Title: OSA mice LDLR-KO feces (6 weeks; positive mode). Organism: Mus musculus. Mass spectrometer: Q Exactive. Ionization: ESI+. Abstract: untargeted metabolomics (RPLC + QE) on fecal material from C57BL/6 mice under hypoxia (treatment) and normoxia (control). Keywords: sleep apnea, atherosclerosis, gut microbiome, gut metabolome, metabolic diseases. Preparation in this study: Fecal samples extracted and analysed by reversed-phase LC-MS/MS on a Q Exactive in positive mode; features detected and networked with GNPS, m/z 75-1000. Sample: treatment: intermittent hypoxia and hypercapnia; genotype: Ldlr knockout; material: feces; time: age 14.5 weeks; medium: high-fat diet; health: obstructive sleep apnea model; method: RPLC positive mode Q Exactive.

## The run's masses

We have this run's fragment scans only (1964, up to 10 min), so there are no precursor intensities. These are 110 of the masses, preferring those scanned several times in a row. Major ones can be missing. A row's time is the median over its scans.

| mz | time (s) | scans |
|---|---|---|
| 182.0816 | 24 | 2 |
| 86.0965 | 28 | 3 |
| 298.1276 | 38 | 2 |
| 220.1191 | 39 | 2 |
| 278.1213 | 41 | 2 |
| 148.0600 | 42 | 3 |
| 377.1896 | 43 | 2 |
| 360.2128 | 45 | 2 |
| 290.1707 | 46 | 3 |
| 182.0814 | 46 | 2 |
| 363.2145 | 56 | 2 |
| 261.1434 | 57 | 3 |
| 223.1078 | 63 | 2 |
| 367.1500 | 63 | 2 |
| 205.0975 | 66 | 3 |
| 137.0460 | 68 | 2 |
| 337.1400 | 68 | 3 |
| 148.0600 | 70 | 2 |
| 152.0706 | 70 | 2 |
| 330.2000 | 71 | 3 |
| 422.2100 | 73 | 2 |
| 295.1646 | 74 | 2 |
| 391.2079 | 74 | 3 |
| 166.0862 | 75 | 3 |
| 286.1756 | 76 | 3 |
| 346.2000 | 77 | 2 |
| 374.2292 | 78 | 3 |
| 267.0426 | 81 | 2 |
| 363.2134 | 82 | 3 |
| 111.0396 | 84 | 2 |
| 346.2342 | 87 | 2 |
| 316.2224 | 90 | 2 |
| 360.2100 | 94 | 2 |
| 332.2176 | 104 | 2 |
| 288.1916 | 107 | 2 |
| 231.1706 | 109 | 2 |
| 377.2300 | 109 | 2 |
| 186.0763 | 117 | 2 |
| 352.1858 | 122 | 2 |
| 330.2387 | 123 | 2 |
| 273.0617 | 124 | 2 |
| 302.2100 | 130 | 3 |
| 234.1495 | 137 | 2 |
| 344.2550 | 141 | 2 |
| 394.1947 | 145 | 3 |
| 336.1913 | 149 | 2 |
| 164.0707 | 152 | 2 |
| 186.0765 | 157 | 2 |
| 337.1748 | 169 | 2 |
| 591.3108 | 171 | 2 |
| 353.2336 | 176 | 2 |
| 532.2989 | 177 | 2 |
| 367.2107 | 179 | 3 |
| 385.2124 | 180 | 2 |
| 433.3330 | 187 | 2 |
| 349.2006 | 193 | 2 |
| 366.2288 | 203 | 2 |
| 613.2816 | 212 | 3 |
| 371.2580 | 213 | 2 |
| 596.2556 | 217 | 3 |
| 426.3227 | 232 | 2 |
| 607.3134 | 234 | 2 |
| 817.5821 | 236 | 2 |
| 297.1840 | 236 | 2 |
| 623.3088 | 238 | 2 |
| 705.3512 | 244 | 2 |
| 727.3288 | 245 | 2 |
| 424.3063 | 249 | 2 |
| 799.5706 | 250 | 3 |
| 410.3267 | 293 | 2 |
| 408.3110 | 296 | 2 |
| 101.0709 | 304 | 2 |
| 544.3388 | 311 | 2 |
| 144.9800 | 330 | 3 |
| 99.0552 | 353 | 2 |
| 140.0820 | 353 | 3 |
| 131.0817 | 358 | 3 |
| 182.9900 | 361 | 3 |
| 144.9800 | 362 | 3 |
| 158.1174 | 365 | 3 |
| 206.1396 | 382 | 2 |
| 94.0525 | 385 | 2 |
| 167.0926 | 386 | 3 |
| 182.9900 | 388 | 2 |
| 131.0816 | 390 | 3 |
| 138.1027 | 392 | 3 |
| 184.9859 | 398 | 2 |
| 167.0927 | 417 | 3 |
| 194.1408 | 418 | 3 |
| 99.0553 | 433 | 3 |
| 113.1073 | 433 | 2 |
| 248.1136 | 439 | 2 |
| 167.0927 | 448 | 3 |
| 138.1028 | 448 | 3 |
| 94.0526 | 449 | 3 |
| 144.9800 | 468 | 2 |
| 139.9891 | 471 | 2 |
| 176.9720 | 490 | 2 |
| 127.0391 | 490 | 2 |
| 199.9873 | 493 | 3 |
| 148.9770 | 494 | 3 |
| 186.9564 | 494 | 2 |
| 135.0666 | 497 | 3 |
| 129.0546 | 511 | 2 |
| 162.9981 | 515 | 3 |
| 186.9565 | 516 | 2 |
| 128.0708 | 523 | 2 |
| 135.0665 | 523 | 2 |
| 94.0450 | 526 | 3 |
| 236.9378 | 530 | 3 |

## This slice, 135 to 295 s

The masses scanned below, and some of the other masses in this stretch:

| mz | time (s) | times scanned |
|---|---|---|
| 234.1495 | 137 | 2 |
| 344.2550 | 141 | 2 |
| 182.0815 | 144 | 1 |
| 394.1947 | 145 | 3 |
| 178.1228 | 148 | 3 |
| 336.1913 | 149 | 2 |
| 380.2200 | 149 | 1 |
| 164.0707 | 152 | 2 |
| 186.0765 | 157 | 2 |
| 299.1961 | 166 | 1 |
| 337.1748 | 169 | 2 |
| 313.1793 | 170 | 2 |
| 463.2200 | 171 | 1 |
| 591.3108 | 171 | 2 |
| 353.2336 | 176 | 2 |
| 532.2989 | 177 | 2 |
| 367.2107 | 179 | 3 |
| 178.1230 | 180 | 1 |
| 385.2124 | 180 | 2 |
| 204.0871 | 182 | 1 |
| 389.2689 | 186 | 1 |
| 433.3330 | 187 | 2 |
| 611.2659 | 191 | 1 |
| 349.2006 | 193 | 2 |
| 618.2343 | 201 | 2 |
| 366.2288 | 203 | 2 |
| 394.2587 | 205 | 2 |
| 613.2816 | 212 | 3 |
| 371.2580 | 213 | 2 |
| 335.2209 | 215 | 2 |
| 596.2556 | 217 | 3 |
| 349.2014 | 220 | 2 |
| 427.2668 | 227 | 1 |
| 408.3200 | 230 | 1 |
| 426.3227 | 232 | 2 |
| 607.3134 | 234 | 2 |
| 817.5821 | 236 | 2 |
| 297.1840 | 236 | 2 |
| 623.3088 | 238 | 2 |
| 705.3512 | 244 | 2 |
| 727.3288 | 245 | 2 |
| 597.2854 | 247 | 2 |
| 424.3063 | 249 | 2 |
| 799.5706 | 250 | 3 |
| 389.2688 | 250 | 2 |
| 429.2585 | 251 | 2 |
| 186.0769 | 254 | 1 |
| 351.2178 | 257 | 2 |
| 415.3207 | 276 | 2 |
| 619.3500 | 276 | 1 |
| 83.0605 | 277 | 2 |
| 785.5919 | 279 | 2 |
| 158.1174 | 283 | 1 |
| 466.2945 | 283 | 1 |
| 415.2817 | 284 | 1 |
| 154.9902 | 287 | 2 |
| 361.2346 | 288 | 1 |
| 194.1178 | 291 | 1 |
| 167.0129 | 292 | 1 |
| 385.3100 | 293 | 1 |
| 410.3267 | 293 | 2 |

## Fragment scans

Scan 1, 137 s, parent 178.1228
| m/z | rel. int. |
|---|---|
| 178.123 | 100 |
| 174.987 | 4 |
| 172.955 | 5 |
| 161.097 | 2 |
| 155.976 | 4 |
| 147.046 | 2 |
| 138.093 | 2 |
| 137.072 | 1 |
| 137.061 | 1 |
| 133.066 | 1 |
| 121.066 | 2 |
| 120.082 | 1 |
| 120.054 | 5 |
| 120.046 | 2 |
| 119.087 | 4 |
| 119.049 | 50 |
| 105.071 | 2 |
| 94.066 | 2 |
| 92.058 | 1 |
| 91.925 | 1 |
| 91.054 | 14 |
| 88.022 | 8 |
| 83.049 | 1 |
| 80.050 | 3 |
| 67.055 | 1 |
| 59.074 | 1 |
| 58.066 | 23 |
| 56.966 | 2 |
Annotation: The ion is C11H16NO+. Confidence 1.00.
Peaks: 178.123 = C11H16NO+ precursor; 119.049 = C8H7O+ (C3H9N lost); 91.054 = C7H7+ (C4H9NO lost); 80.050 = C5H6N+ (C6H10O lost); 58.066 = C3H8N+ (C8H8O lost)
Possible structures for C11H16NO [M]+ (probability): (3-formylphenyl)methyl-trimethylazanium, C[N+](C)(C)Cc1cccc(C=O)c1 23%; (2-formylphenyl)methyl-trimethylazanium, C[N+](C)(C)Cc1ccccc1C=O 23%; trimethyl(phenacyl)azanium, C[N+](C)(C)CC(=O)c1ccccc1 16%; (4-formylphenyl)methyl-trimethylazanium, C[N+](C)(C)Cc1ccc(C=O)cc1 4%; none of these 34%

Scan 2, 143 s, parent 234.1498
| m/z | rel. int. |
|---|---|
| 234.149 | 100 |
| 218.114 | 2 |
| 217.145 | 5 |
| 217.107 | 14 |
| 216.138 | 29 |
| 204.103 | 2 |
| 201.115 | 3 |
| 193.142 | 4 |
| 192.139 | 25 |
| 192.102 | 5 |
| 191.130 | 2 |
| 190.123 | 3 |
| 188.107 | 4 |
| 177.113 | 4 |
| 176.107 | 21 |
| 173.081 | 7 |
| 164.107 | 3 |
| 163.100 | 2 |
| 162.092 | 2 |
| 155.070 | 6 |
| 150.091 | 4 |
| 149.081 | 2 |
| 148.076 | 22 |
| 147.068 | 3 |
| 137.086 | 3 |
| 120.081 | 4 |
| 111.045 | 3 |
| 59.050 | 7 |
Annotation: The ion is C14H20NO2+. Confidence 0.97.
Peaks: 234.149 = C14H20NO2+ precursor; 216.138 = C14H18NO+ (H2O lost); 204.103 = C12H14NO2+ (C2H6 lost); 192.139 = C12H18NO+ (C2H2O lost); 192.102 = C11H14NO2+ (C3H6 lost); 190.123 = C12H16NO+ (C2H4O lost); 188.107 = C12H14NO+ (C2H6O lost); 176.107 = C11H14NO+ (C3H6O lost); 164.107 = C10H14NO+ (C4H6O lost); 162.092 = C10H12NO+ (C4H8O lost); 150.091 = C9H12NO+ (C5H8O lost); 148.076 = C9H10NO+ (C5H10O lost); 120.081 = C8H10N+ (C6H10O2 lost); 59.050 = C3H7O+ (C11H13NO lost)

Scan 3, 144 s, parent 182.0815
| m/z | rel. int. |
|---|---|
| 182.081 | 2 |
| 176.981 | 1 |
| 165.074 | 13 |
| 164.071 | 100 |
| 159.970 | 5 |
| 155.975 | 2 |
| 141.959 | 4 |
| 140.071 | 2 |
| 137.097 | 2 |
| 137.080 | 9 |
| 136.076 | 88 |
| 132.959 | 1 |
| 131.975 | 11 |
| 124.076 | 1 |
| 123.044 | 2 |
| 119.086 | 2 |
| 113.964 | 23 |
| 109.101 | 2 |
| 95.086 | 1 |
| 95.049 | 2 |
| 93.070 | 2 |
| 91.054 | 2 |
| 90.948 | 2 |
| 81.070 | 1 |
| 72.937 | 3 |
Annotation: Likely formula C9H11NO3 ([M+H]+, ion C9H12NO3+). Confidence 0.90.
Peaks: 182.081 = C9H12NO3+ precursor; 164.071 = C9H10NO2+ (H2O lost); 136.076 = C8H10NO+ (CH2O2 lost)

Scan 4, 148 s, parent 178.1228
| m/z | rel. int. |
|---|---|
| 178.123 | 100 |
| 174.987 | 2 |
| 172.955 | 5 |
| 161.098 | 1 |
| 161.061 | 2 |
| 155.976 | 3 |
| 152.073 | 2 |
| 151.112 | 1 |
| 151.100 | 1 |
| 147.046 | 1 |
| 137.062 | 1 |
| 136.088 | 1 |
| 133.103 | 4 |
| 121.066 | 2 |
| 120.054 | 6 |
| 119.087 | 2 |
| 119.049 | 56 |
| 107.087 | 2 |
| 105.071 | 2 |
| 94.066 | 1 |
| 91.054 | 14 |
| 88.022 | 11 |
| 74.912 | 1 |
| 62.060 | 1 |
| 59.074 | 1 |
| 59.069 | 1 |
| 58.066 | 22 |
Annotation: The ion is C11H16NO+. Confidence 1.00.
Peaks: 178.123 = C11H16NO+ precursor; 119.049 = C8H7O+ (C3H9N lost); 91.054 = C7H7+ (C4H9NO lost); 58.066 = C3H8N+ (C8H8O lost)
Possible structures for C11H16NO [M]+ (probability): (3-formylphenyl)methyl-trimethylazanium, C[N+](C)(C)Cc1cccc(C=O)c1 23%; (2-formylphenyl)methyl-trimethylazanium, C[N+](C)(C)Cc1ccccc1C=O 23%; trimethyl(phenacyl)azanium, C[N+](C)(C)CC(=O)c1ccccc1 16%; (4-formylphenyl)methyl-trimethylazanium, C[N+](C)(C)Cc1ccc(C=O)cc1 4%; none of these 34%

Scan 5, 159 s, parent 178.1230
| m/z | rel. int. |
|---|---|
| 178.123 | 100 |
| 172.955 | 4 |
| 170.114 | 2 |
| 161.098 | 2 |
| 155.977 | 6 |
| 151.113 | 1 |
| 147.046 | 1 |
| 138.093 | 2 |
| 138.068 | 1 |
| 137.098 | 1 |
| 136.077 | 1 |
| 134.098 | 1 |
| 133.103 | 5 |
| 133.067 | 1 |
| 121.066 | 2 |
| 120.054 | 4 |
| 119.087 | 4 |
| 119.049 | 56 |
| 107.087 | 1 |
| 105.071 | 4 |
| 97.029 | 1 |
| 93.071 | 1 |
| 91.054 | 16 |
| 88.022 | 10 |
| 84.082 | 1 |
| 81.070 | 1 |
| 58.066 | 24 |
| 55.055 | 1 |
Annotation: The ion is C11H16NO+. Confidence 1.00.
Peaks: 178.123 = C11H16NO+ precursor; 119.049 = C8H7O+ (C3H9N lost); 91.054 = C7H7+ (C4H9NO lost); 58.066 = C3H8N+ (C8H8O lost)
Possible structures for C11H16NO [M]+ (probability): (3-formylphenyl)methyl-trimethylazanium, C[N+](C)(C)Cc1cccc(C=O)c1 23%; (2-formylphenyl)methyl-trimethylazanium, C[N+](C)(C)Cc1ccccc1C=O 23%; trimethyl(phenacyl)azanium, C[N+](C)(C)CC(=O)c1ccccc1 16%; (4-formylphenyl)methyl-trimethylazanium, C[N+](C)(C)Cc1ccc(C=O)cc1 4%; none of these 34%

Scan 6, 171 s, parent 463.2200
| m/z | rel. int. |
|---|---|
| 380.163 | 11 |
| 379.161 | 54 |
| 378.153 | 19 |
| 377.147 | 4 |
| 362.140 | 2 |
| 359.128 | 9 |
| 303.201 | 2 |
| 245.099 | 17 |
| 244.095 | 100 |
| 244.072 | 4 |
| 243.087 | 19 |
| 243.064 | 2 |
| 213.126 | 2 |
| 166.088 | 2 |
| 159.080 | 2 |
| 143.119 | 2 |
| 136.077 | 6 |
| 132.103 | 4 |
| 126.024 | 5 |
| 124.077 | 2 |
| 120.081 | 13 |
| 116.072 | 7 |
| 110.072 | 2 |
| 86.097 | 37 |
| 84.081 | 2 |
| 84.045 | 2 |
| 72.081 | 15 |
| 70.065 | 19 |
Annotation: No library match. Formula: undetermined. Fragments with one fitting formula: 120.081 C8H10N+, 86.097 C5H12N+, 72.081 C4H10N+, 70.065 C4H8N+.

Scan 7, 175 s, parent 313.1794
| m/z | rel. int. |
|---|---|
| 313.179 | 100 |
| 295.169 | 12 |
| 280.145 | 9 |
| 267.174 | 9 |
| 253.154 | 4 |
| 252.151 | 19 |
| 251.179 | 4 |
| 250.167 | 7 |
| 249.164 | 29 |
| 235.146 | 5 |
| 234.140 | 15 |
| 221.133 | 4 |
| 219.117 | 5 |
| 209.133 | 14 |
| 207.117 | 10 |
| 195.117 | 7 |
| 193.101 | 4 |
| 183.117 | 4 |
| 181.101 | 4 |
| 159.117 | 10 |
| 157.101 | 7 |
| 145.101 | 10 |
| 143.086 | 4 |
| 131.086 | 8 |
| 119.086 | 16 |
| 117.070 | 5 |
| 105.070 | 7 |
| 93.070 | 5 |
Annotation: The ion is C20H25O3+. Confidence 1.00.
Peaks: 313.179 = C20H25O3+ precursor; 295.169 = C20H23O2+ (H2O lost); 267.174 = C19H23O+ (CH2O2 lost); 251.179 = C19H23+ (CH2O3 lost); 249.164 = C19H21+ (CH2O2 + H2O lost); 221.133 = C17H17+ (C3H8O3 lost); 219.117 = C17H15+; 209.133 = C16H17+ (C4H8O3 lost); 207.117 = C16H15+ (C4H10O3 lost); 195.117 = C15H15+ (C5H10O3 lost); 193.101 = C15H13+ (C5H12O3 lost); 183.117 = C14H15+ (C6H10O3 lost); 181.101 = C14H13+ (C6H12O3 lost); 159.117 = C12H15+ (C8H10O3 lost); 157.101 = C12H13+ (C8H12O3 lost); 145.101 = C11H13+ (C9H12O3 lost); 143.086 = C11H11+ (C9H14O3 lost); 131.086 = C10H11+ (C10H14O3 lost); 119.086 = C9H11+ (C11H14O3 lost); 117.070 = C9H9+ (C11H16O3 lost); 105.070 = C8H9+; 93.070 = C7H9+

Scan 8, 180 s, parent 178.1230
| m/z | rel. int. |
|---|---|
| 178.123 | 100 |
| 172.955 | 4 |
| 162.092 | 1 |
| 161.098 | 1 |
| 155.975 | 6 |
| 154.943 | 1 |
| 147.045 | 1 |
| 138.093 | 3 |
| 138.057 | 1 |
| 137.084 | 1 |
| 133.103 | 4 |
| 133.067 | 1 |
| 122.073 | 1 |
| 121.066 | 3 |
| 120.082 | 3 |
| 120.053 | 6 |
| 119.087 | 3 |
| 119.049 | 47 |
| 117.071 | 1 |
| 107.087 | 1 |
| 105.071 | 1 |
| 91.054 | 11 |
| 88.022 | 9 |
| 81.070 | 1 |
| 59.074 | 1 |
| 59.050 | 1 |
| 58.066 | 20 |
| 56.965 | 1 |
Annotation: The ion is C11H16NO+. Confidence 1.00.
Peaks: 178.123 = C11H16NO+ precursor; 121.066 = C8H9O+ (C3H7N lost); 119.087 = C9H11+ (C2H5NO lost); 119.049 = C8H7O+ (C3H9N lost); 91.054 = C7H7+ (C4H9NO lost); 58.066 = C3H8N+ (C8H8O lost)
Possible structures for C11H16NO [M]+ (probability): (3-formylphenyl)methyl-trimethylazanium, C[N+](C)(C)Cc1cccc(C=O)c1 23%; (2-formylphenyl)methyl-trimethylazanium, C[N+](C)(C)Cc1ccccc1C=O 23%; trimethyl(phenacyl)azanium, C[N+](C)(C)CC(=O)c1ccccc1 16%; (4-formylphenyl)methyl-trimethylazanium, C[N+](C)(C)Cc1ccc(C=O)cc1 4%; none of these 34%

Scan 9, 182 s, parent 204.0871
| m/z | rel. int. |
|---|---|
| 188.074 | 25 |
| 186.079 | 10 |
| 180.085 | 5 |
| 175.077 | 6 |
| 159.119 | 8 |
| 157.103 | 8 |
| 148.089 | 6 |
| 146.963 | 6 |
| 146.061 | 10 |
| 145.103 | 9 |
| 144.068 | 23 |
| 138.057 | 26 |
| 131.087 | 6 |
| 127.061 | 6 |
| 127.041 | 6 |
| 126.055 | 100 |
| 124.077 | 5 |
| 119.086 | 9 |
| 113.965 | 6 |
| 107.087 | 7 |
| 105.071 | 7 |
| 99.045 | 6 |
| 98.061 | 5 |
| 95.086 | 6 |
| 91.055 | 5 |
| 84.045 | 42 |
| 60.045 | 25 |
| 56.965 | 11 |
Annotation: The ion is C8H14NO5+. Confidence 1.00.
Peaks: 126.055 = C6H8NO2+ (C2H6O3 lost); 124.077 = C7H10NO+ (CH4O4 lost); 99.045 = C5H7O2+ (C3H7NO3 lost); 98.061 = C5H8NO+ (C3H6O4 lost); 95.086 = C7H11+ (CH3NO5 lost); 91.055 = C7H7+; 84.045 = C4H6NO+ (C4H8O4 lost); 60.045 = C2H6NO+ (C6H8O4 lost)

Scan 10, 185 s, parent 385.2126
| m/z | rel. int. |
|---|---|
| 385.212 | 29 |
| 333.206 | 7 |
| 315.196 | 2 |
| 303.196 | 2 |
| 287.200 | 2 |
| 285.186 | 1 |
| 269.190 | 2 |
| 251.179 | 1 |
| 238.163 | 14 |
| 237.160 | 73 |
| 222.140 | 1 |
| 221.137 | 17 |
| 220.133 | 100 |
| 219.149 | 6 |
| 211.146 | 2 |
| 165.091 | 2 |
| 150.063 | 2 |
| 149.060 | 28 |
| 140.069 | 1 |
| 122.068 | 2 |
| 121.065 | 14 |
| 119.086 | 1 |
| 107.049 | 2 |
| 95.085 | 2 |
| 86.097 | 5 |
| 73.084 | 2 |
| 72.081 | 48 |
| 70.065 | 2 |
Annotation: The ion is C22H29N2O4+. Confidence 0.98.
Peaks: 385.212 = C22H29N2O4+ precursor; 237.160 = C13H21N2O2+ (C9H8O2 lost); 220.133 = C13H18NO2+ (C9H11NO2 lost); 219.149 = C13H19N2O+ (C9H10O3 lost); 149.060 = C9H9O2+; 121.065 = C8H9O+; 86.097 = C5H12N+; 72.081 = C4H10N+

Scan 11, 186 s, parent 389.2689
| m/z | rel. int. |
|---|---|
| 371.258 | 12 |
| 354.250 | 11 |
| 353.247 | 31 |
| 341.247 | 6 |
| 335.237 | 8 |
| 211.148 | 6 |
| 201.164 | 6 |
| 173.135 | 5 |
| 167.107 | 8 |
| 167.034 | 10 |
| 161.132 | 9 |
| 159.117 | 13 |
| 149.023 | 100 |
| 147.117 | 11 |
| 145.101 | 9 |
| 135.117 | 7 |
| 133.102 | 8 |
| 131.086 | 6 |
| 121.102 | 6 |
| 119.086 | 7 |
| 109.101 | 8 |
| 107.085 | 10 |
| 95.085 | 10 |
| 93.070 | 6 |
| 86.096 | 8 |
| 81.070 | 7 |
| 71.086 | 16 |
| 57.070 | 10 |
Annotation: The ion is C24H37O4+. Confidence 1.00.
Peaks: 371.258 = C24H35O3+ (H2O lost); 353.247 = C24H33O2+ (2 H2O lost); 341.247 = C23H33O2+ (CH4O2 lost); 335.237 = C24H31O+ (3 H2O lost); 211.148 = C16H19+ (C8H18O4 lost); 201.164 = C15H21+ (C9H16O4 lost); 167.107 = C10H15O2+; 167.034 = C8H7O4+; 161.132 = C12H17+; 159.117 = C12H15+; 149.023 = C8H5O3+; 147.117 = C11H15+; 145.101 = C11H13+; 135.117 = C10H15+; 133.102 = C10H13+; 131.086 = C10H11+; 121.102 = C9H13+; 119.086 = C9H11+; 109.101 = C8H13+; 107.085 = C8H11+; 95.085 = C7H11+; 93.070 = C7H9+; 81.070 = C6H9+; 71.086 = C5H11+; 57.070 = C4H9+

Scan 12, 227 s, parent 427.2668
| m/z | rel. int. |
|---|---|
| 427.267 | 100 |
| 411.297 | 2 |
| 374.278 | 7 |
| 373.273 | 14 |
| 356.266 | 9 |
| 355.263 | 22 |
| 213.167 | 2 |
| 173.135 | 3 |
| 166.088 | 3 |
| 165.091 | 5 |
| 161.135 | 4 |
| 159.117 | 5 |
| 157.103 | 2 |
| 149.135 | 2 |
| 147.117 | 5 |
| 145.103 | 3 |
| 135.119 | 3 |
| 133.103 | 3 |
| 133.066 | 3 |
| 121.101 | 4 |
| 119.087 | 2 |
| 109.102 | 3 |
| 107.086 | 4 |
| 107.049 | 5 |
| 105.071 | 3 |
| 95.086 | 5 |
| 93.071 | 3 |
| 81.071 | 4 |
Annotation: The ion is C21H40NaO7+. This ion alone may not settle the call.

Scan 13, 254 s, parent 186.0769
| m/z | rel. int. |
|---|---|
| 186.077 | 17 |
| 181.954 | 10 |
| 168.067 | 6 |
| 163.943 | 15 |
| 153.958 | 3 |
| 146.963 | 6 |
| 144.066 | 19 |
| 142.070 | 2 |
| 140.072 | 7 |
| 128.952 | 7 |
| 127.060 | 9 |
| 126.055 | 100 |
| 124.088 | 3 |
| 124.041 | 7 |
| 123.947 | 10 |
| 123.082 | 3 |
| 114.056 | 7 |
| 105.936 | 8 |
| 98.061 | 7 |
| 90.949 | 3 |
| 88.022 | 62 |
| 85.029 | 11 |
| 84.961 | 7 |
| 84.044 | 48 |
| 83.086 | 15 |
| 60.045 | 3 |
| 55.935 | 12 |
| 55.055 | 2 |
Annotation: Best ion formula, uncertain: C8H12NO4+. Confidence 0.78.
Peaks: 186.077 = C8H12NO4+ precursor; 144.066 = C6H10NO3+ (C2H2O lost); 126.055 = C6H8NO2+ (C2H4O2 lost); 98.061 = C5H8NO+ (C3H4O3 lost); 85.029 = C4H5O2+ (C4H7NO2 lost); 84.044 = C4H6NO+ (C4H6O3 lost); 83.086 = C6H11+ (C2HNO4 lost)

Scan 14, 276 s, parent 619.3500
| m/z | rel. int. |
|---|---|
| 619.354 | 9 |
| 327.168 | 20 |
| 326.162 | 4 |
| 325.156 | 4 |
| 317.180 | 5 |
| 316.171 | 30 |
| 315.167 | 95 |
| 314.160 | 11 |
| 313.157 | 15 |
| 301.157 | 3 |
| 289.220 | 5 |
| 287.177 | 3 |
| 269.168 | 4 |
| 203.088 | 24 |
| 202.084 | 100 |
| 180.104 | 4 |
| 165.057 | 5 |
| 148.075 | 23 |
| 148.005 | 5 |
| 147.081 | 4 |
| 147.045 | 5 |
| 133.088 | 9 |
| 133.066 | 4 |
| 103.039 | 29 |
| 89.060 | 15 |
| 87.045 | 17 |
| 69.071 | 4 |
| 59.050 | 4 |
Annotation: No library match. Formula: undetermined. Fragments with one fitting formula: 103.039 C4H7O3+, 89.060 C4H9O2+, 87.045 C4H7O2+.

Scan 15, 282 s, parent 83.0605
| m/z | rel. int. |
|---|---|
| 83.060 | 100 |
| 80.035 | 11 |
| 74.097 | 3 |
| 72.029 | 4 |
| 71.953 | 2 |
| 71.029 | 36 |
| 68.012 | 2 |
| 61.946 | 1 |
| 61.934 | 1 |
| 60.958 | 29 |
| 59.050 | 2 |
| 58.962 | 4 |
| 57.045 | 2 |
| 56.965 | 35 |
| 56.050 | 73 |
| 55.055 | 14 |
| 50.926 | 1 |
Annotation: The ion is C4H7N2+. This scan alone may not settle the call.

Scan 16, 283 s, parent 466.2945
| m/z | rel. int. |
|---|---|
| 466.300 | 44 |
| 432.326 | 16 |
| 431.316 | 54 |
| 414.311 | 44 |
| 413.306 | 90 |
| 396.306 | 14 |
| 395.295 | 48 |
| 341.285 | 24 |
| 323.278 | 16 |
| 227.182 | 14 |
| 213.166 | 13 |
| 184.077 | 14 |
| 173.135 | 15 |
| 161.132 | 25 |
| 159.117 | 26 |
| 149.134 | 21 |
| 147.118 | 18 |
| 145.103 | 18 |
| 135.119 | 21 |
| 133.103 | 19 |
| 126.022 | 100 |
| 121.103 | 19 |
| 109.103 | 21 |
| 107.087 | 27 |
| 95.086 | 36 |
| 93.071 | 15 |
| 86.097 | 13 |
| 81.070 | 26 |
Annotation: Tentatively Taurolithocholic acid, CC(CCC(=O)NCCS(=O)(=O)O)C1CCC2C3CCC4CC(O)CCC4(C)C3CCC12C or a related isomer (C26H45NO5S, [M+H-H2O]+). This scan alone may not settle the call. Confidence 0.58.
Peaks: 466.300 = C26H44NO4S+ precursor; 323.278 = C21H39S+ (C5H5NO4 lost); 227.182 = C14H27S+; 213.166 = C13H25S+; 184.077 = C12H10NO+; 173.135 = C10H21S+; 161.132 = C12H17+; 159.117 = C12H15+; 126.022 = C2H8NO3S+; 109.103 = C8H13+; 107.087 = C8H11+; 95.086 = C7H11+; 93.071 = C7H9+; 86.097 = C5H12N+; 81.070 = C6H9+
Possible structures for C26H45NO5S [M+H-H2O]+ (probability): Taurolithocholic acid, CC(CCC(=O)NCCS(=O)(=O)O)C1CCC2C3CCC4CC(O)CCC4(C)C3CCC12C 21%; none of these 79%

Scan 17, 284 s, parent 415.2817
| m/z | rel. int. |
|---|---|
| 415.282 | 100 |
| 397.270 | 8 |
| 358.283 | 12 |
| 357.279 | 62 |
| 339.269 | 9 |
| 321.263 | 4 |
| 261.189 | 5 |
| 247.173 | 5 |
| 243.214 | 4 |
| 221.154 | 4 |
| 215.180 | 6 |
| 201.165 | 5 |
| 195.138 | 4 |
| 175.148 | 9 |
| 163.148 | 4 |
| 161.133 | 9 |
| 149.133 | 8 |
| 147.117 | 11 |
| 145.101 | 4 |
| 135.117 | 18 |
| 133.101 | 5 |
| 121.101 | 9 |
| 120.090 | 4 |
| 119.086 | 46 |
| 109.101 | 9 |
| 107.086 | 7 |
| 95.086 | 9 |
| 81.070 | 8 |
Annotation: [M+Na]+ of C24H40O4; best candidate, uncertain: Deoxycholic acid, CC(CCC(=O)O)C1CCC2C3CCC4CC(O)CCC4(C)C3CC(O)C12C. Confidence 0.63.
Peaks: 415.282 = C24H40NaO4+ precursor; 397.270 = C24H38NaO3+ (H2O lost); 221.154 = C14H21O2+ (C10H19NaO2 lost); 215.180 = C16H23+; 201.165 = C15H21+; 195.138 = C12H19O2+; 175.148 = C13H19+; 163.148 = C12H19+; 161.133 = C12H17+; 149.133 = C11H17+; 147.117 = C11H15+; 145.101 = C11H13+; 135.117 = C10H15+; 133.101 = C10H13+; 121.101 = C9H13+; 119.086 = C9H11+; 109.101 = C8H13+; 107.086 = C8H11+; 95.086 = C7H11+; 81.070 = C6H9+
Possible structures for C24H40O4 [M+Na]+ (probability): Deoxycholic acid, CC(CCC(=O)O)C1CCC2C3CCC4CC(O)CCC4(C)C3CC(O)C12C 63%; none of these 37%

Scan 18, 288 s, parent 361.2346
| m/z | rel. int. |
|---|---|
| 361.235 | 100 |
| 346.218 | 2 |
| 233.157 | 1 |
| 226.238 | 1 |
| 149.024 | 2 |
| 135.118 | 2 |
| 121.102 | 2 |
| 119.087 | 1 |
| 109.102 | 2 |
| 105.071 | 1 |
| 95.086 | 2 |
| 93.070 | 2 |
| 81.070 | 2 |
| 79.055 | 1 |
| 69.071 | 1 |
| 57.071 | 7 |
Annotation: Likely formula C20H34O4 ([M+Na]+, ion C20H34NaO4+). Confidence 0.81.
Peaks: 361.235 = C20H34NaO4+ precursor; 135.118 = C10H15+; 121.102 = C9H13+; 119.087 = C9H11+; 109.102 = C8H13+; 105.071 = C8H9+; 95.086 = C7H11+; 93.070 = C7H9+; 81.070 = C6H9+; 79.055 = C6H7+; 69.071 = C5H9+; 57.071 = C4H9+

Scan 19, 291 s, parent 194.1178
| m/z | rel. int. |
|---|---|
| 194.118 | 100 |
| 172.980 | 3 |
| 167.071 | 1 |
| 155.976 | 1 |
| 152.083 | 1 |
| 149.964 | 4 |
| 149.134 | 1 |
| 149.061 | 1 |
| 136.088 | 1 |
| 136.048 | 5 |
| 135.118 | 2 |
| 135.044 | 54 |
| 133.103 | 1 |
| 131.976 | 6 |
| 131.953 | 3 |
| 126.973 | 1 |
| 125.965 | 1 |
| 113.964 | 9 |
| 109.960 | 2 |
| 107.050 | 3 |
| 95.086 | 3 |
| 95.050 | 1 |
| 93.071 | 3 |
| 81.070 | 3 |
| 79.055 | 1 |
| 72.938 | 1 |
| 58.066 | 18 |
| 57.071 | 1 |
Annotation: Tentatively (4-carboxyphenyl)methyl-trimethylazanium, C[N+](C)(C)Cc1ccc(C(=O)O)cc1 or a related isomer (C11H16NO2, [M]+). Confidence 0.51.
Peaks: 194.118 = C11H16NO2+ precursor; 135.044 = C8H7O2+ (C3H9N lost); 107.050 = C7H7O+ (C4H9NO lost); 95.086 = C7H11+ (C4H5NO2 lost); 93.071 = C7H9+ (C4H7NO2 lost); 81.070 = C6H9+ (C5H7NO2 lost); 58.066 = C3H8N+ (C8H8O2 lost)
Possible structures for C11H16NO2 [M]+ (probability): (4-carboxyphenyl)methyl-trimethylazanium, C[N+](C)(C)Cc1ccc(C(=O)O)cc1 32%; (3-carboxyphenyl)methyl-trimethylazanium, C[N+](C)(C)Cc1cccc(C(=O)O)c1 6%; none of these 62%

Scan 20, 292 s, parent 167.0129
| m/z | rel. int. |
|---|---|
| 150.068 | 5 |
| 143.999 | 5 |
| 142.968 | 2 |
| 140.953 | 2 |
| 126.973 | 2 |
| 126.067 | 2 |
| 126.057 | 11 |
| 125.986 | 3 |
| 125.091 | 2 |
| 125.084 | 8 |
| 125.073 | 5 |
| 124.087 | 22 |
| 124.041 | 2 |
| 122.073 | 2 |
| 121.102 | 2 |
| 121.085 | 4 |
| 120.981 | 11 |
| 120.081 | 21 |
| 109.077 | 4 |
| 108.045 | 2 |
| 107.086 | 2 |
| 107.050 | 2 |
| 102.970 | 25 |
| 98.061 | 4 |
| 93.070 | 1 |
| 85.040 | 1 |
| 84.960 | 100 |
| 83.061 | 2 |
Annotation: Probably not a sample metabolite as such: calcium adduct ion, CaC5H7N2O2+. Confidence 0.86.

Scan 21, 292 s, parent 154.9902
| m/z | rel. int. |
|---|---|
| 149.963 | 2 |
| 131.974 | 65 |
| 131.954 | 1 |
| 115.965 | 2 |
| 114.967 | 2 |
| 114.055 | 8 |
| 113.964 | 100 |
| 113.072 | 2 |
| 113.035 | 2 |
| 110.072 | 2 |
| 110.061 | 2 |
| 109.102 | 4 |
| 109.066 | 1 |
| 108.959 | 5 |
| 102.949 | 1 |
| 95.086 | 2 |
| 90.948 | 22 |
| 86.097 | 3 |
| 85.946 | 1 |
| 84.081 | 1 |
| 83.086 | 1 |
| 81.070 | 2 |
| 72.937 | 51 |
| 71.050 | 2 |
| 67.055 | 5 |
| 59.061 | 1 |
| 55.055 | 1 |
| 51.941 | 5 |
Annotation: Likely inorganic or metal-containing ion. Confidence 0.80.

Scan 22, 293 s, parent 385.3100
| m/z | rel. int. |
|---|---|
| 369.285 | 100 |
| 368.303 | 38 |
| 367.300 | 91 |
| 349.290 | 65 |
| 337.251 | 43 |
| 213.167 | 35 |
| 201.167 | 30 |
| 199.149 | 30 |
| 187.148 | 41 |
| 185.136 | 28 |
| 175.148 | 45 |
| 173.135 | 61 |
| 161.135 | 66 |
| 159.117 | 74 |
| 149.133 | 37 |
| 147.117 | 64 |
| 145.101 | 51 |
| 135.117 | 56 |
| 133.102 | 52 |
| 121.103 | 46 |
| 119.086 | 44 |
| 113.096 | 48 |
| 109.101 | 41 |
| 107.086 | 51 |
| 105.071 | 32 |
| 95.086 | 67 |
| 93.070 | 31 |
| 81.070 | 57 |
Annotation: The ion is C26H41O2+. Confidence 1.00.
Peaks: 367.300 = C26H39O+ (H2O lost); 349.290 = C26H37+ (2 H2O lost); 337.251 = C24H33O+; 199.149 = C15H19+ (C11H22O2 lost); 187.148 = C14H19+ (C12H22O2 lost); 175.148 = C13H19+; 159.117 = C12H15+; 149.133 = C11H17+; 147.117 = C11H15+; 145.101 = C11H13+; 135.117 = C10H15+; 133.102 = C10H13+; 119.086 = C9H11+; 113.096 = C7H13O+; 109.101 = C8H13+; 107.086 = C8H11+; 105.071 = C8H9+; 95.086 = C7H11+; 93.070 = C7H9+; 81.070 = C6H9+

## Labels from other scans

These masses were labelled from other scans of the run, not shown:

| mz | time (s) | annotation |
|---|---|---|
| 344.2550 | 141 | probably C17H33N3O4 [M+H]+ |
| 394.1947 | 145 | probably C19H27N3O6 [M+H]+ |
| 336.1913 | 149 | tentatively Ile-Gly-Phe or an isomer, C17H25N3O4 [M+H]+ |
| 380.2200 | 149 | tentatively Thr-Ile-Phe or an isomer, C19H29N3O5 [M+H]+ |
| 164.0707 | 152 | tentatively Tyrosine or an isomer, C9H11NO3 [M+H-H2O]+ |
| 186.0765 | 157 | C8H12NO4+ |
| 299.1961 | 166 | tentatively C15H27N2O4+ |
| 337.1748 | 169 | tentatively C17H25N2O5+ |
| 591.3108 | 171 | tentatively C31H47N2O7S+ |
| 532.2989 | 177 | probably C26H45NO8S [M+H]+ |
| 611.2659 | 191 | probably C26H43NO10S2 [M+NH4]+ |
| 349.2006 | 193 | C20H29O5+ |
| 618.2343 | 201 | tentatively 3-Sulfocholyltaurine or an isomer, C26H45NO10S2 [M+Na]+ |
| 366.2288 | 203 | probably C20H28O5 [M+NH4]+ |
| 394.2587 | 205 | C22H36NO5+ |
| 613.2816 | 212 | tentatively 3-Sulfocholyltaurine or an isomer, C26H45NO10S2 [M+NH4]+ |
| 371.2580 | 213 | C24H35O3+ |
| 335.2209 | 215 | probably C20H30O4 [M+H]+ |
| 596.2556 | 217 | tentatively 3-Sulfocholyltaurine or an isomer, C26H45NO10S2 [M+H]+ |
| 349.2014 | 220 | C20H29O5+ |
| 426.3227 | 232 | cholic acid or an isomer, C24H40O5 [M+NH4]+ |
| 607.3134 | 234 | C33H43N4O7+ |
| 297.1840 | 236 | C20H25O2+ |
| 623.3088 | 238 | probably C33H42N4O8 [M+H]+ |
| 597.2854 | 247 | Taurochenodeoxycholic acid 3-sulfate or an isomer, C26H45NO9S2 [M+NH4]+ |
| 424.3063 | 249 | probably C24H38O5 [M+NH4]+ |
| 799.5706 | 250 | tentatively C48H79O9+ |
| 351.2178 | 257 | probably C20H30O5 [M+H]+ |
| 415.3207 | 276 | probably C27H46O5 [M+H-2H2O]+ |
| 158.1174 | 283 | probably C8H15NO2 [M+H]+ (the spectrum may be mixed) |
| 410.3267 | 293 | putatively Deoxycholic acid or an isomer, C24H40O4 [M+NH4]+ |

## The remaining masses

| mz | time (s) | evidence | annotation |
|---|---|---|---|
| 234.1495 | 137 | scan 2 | C14H20NO2+ |
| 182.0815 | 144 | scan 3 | probably C9H11NO3 [M+H]+ |
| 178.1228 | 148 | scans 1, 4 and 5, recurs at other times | C11H16NO+ (perhaps background, or a peak's tail) |
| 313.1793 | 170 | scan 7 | C20H25O3+ |
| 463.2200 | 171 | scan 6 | unlabelled |
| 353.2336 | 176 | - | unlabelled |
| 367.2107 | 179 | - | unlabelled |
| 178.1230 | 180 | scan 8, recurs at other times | C11H16NO+ (perhaps background, or a peak's tail) |
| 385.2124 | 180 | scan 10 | C22H29N2O4+ |
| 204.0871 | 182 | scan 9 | C8H14NO5+ |
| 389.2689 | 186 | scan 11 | C24H37O4+ |
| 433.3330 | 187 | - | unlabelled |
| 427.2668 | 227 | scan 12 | probably C21H40NaO7+ |
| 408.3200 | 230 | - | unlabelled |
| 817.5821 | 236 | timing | probably [2M+H]+ of the molecule that gives 426.3227 (cholic acid or an isomer) |
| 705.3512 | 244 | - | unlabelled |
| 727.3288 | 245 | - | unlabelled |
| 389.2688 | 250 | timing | probably [M+H-H2O]+ of the molecule that gives 424.3063 (C24H38O5) |
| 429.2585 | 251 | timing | probably [M+Na]+ of the molecule that gives 424.3063 (C24H38O5) |
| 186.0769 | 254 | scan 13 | tentatively C8H12NO4+ |
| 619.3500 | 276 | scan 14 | unlabelled |
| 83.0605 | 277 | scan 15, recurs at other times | probably C4H7N2+ (perhaps background, or a peak's tail) |
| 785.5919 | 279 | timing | probably [2M+H]+ of the molecule that gives 415.2817 (tentatively Deoxycholic acid) |
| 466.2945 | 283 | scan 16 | tentatively Taurolithocholic acid or an isomer, C26H45NO5S [M+H-H2O]+ |
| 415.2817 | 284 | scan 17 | tentatively Deoxycholic acid, C24H40O4 [M+Na]+ |
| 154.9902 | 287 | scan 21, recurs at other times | probably an inorganic or metal-containing ion (perhaps background, or a peak's tail) |
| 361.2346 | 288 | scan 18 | probably C20H34O4 [M+Na]+ |
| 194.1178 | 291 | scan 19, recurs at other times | tentatively (4-carboxyphenyl)methyl-trimethylazanium or an isomer, C11H16NO2 [M]+, usually a lab contaminant (perhaps background, or a peak's tail) |
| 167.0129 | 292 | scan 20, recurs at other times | probably a calcium adduct ion (perhaps background, or a peak's tail) |
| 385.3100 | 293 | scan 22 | C26H41O2+ |

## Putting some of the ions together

- At 232 s, 2 masses probably come from one molecule, cholic acid or an isomer (C24H40O5): 426.3227 [M+NH4]+ and 817.5821 [2M+H]+.
- At 249 s, 3 masses probably come from one molecule, C24H38O5: 424.3063 [M+NH4]+, 429.2585 [M+Na]+ and 389.2688 [M+H-H2O]+.
- At 284 s, 2 masses probably come from one molecule, tentatively Deoxycholic acid (C24H40O4): 415.2817 [M+Na]+ and 785.5919 [2M+H]+.